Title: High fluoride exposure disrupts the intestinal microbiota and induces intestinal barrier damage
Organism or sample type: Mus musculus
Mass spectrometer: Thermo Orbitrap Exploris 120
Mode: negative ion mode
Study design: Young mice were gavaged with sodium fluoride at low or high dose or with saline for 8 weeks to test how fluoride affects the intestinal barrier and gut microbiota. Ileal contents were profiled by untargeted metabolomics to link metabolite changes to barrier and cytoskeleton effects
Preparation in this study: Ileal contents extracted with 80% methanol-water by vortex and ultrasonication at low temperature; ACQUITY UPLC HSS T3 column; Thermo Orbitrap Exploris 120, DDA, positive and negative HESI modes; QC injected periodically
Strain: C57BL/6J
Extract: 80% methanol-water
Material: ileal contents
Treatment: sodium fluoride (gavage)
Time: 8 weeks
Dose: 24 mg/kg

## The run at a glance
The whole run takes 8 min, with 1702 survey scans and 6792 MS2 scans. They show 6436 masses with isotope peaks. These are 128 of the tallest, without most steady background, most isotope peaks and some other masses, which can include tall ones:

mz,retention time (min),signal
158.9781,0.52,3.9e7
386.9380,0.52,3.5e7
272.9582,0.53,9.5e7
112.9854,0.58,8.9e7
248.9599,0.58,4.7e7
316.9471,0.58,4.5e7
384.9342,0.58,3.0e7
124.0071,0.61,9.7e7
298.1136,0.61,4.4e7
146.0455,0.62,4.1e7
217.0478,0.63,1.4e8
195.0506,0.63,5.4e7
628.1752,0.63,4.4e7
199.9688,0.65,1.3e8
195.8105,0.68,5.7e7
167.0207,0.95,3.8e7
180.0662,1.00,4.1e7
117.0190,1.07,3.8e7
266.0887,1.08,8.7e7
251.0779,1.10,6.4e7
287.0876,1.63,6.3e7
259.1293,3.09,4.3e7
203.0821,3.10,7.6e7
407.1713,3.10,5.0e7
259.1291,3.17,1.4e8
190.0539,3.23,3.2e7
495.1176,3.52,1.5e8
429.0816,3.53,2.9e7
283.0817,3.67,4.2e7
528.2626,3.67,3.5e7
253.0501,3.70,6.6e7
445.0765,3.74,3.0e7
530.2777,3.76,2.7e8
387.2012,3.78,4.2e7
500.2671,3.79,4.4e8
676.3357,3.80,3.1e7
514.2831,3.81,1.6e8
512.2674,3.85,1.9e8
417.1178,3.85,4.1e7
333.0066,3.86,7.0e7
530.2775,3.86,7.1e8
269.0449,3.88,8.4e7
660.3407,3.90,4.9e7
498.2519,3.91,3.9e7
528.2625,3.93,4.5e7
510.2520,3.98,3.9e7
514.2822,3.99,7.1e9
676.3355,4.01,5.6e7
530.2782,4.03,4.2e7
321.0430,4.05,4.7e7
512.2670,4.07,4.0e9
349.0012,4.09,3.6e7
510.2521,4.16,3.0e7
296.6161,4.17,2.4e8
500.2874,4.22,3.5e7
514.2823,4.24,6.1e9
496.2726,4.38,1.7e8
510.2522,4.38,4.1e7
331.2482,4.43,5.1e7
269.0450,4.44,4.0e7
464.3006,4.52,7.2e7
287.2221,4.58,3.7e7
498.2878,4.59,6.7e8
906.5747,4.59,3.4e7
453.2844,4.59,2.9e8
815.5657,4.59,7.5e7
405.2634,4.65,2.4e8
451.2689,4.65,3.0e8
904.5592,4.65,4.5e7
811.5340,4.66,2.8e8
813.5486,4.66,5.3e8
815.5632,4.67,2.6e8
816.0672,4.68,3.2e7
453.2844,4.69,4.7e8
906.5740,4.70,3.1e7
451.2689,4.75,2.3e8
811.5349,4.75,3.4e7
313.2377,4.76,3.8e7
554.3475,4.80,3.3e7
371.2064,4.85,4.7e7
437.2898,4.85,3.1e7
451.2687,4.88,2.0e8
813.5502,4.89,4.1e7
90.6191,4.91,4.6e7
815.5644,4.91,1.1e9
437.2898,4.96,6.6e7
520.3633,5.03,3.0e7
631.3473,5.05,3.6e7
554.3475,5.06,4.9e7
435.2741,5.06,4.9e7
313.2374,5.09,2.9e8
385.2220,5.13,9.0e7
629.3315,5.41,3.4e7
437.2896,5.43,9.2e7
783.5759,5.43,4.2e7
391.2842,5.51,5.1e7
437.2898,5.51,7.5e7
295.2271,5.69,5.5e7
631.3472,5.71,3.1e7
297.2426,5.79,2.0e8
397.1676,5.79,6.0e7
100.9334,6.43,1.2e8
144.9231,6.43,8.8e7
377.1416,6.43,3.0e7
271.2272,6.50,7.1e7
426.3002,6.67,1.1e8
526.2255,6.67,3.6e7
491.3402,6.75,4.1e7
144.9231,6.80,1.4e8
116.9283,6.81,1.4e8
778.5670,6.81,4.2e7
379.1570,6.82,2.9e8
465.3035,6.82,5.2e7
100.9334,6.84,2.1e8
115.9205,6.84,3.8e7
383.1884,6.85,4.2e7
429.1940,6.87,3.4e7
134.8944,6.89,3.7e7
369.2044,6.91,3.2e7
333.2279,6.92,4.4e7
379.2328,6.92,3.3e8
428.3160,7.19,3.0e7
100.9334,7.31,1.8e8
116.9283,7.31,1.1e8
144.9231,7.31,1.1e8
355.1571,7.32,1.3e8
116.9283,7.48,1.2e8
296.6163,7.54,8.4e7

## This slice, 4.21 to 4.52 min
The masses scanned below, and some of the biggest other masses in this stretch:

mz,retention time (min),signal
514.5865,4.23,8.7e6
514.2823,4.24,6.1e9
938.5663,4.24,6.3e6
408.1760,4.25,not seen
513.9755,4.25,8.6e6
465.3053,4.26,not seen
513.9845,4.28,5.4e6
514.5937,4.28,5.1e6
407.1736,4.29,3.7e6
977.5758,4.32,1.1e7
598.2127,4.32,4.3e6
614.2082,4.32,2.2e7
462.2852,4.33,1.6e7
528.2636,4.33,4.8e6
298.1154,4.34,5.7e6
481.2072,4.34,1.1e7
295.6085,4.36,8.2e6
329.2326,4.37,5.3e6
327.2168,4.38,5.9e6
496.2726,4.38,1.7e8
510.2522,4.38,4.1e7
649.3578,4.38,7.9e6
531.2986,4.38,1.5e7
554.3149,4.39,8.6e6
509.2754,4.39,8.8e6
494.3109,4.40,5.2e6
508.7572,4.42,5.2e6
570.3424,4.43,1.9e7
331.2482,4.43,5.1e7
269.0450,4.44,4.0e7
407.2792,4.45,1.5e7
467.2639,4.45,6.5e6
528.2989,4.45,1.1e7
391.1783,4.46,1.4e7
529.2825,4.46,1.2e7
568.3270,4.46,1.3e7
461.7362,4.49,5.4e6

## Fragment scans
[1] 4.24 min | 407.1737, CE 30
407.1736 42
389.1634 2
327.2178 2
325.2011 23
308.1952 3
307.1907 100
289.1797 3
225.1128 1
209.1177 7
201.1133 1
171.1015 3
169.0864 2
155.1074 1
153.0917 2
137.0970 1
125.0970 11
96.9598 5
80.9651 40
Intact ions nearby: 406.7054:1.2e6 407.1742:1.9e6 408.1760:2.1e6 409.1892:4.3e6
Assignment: Formula: undetermined. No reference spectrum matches.

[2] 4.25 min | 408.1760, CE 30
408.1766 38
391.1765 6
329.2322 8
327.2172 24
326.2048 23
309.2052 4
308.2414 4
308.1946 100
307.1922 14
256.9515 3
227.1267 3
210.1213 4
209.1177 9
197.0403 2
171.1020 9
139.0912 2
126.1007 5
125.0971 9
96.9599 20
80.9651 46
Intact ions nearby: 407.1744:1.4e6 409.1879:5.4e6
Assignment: Best ion formula, uncertain: C18H31O8S-. What was isolated is the M+1 isotope of that ion.

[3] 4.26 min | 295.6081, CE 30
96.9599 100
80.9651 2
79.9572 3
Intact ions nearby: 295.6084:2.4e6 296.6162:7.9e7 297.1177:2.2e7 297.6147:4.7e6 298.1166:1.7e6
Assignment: Likely multiply charged ion. This ion alone may not settle the call. (p = 0.90)

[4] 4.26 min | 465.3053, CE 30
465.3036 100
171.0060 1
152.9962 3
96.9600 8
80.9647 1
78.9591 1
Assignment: Likely cholesterol sulfate, CC(C)CCCC(C)C1CCC2C3CC=C4CC(OS(=O)(=O)O)CCC4(C)C3CCC12C or a close isomer (C27H46O4S, [M-H]-). (p = 0.79). Class: Steroids and steroid derivatives.
Assigned peaks: 80.9647: HO3S-; 96.9600: HO4S-; 465.3036: C27H45O4S- (precursor)
Possible structures for C27H46O4S [M-H]- (probability): cholesterol sulfate, CC(C)CCCC(C)C1CCC2C3CC=C4CC(OS(=O)(=O)O)CCC4(C)C3CCC12C (35%); CC(CCC(C)(C)C)C1CCC2C3CC=C4CC(OS(=O)(=O)O)CCC4(C)C3CCC12C (11%); CC(C)CCCC(C)C1CC2C3CC=C4CC(OS(=O)(=O)O)CCC4(C)C3CCC2(C)C1 (4%); other (50%)

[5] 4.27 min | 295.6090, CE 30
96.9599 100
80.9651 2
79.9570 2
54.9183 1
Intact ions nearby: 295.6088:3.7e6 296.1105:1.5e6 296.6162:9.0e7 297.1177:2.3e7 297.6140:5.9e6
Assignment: Likely multiply charged ion. This ion alone may not settle the call. (p = 0.90)

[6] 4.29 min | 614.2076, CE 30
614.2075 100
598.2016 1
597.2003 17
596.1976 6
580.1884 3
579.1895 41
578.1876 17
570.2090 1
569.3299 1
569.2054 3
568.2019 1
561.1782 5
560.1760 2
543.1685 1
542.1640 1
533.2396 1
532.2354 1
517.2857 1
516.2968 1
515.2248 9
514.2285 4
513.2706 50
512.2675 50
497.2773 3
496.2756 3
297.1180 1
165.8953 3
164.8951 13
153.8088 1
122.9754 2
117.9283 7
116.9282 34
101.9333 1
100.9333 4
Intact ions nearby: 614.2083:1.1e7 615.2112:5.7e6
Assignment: Losses from the precursor: H2O to 596.1976, 2 H2O to 578.1876. Formula: undetermined. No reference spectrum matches.

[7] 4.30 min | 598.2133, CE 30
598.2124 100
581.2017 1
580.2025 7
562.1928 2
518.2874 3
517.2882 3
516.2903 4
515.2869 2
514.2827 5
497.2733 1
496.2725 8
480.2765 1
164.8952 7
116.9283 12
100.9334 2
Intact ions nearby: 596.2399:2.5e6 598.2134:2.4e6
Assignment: Losses from the precursor: H2O to 580.2025, 2 H2O to 562.1928. Formula: undetermined. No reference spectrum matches.

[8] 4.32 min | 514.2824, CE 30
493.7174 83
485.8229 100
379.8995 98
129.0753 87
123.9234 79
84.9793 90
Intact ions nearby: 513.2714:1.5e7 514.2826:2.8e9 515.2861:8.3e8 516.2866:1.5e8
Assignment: Best ion formula, uncertain: C26H44NO7S-. This scan alone may not settle the call. Much of the strong signal is not assigned to this ion.

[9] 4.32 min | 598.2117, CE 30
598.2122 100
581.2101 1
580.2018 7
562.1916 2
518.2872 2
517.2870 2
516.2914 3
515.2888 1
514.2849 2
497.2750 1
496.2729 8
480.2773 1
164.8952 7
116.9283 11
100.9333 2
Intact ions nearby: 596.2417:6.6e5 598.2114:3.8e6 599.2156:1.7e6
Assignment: Losses from the precursor: H2O to 580.2018, 2 H2O to 562.1916. Formula: undetermined. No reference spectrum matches.

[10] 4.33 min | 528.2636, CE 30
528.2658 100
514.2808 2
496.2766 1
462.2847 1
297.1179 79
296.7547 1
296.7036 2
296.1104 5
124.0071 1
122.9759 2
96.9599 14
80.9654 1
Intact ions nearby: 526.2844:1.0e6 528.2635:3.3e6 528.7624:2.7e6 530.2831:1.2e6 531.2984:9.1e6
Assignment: Formula: undetermined. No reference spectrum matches.

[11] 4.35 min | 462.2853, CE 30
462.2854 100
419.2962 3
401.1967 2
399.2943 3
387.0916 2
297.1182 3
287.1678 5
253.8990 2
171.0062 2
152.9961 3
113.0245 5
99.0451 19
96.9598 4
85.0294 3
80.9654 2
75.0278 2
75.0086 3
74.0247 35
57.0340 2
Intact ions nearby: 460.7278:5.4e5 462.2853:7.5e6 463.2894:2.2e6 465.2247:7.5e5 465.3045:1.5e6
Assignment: C26H40NO6-; most likely C26H41NO6 as [M-H]-. No structure assigned. (p = 0.83). Class: Steroids and steroid derivatives.
Assigned peaks: 57.0340: C3H5O-; 74.0247: C2H4NO2-; 75.0086: C2H3O3-; 85.0294: C4H5O2-; 99.0451: C5H7O2-; 113.0245: C5H5O3-; 462.2854: C26H40NO6- (precursor)
Possible structures for C26H41NO6 [M-H]- (probability): 7-oxo-glycodeoxycholate, CC(CCC(=O)NCC(=O)O)C1CCC2C3C(=O)CC4CC(O)CCC4(C)C3CC(O)C12C (38%); other (62%)

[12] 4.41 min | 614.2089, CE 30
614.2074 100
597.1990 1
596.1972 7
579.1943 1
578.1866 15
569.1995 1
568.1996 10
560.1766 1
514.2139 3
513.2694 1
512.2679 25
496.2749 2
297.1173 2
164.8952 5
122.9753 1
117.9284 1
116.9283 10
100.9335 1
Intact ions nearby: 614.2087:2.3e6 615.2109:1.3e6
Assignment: Losses from the precursor: H2O to 596.1972, 2 H2O to 578.1866. Formula: undetermined. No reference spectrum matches.

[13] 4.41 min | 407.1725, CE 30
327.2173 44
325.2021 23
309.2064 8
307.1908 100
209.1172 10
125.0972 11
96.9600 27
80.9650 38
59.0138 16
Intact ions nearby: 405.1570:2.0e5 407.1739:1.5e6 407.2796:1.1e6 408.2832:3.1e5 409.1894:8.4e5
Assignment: C18H31O8S-; most likely C18H32O8S as [M-H]-. No structure assigned. This scan alone may not settle the call. (p = 0.79).
Assigned peaks: 59.0138: C2H3O2-; 80.9650: HO3S-; 96.9600: HO4S-; 125.0972: C8H13O-; 209.1172: C12H17O3- loss of C6H14O5S; 307.1908: C18H27O4-; 309.2064: C18H29O4- loss of H2O4S; 325.2021: C18H29O5- loss of H2O3S; 327.2173: C18H31O5- loss of SO3

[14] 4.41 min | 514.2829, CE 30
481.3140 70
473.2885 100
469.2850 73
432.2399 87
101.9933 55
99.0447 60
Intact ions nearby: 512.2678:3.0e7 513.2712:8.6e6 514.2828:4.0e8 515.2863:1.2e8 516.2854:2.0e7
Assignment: Best ion formula, uncertain: C26H44NO7S-. This scan alone may not settle the call. Much of the strong signal is not assigned to this ion.

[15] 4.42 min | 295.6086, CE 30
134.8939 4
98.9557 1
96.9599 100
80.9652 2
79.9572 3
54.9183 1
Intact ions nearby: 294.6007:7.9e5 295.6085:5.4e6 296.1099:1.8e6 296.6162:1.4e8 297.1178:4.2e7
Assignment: Likely multiply charged ion. This ion alone may not settle the call. (p = 0.90)

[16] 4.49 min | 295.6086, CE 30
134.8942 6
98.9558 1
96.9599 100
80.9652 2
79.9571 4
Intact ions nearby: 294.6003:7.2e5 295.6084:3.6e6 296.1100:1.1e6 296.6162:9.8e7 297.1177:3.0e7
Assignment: Likely multiply charged ion. This ion alone may not settle the call. (p = 0.90)

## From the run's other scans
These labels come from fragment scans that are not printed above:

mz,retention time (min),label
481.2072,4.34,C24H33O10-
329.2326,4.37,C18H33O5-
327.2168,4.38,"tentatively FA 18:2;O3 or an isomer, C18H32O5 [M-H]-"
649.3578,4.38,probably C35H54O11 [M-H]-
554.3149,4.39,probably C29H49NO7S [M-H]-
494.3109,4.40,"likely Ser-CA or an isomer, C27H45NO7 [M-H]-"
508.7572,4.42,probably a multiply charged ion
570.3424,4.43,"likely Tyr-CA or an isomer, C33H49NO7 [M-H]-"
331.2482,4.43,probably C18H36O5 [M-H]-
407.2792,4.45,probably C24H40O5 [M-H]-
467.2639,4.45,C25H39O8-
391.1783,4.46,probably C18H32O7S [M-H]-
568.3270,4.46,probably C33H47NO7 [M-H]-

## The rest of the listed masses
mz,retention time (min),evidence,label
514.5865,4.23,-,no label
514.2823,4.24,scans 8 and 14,tentatively C26H44NO7S- (the spectrum may be mixed)
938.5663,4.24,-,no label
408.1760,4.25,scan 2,"perhaps an isotope peak of C18H31O8S- (not in the survey scan, so doubtful)"
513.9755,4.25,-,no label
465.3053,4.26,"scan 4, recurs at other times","likely cholesterol sulfate or an isomer, C27H46O4S [M-H]- (not in the survey scan, so doubtful) (perhaps background, or a peak's tail)"
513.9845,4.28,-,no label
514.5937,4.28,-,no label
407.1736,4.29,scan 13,probably C18H32O8S [M-H]-
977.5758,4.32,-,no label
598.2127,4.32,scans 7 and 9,no label
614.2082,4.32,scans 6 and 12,no label
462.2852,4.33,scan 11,probably C26H41NO6 [M-H]-
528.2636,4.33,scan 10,no label
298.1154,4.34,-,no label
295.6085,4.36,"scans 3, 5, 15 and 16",probably a multiply charged ion
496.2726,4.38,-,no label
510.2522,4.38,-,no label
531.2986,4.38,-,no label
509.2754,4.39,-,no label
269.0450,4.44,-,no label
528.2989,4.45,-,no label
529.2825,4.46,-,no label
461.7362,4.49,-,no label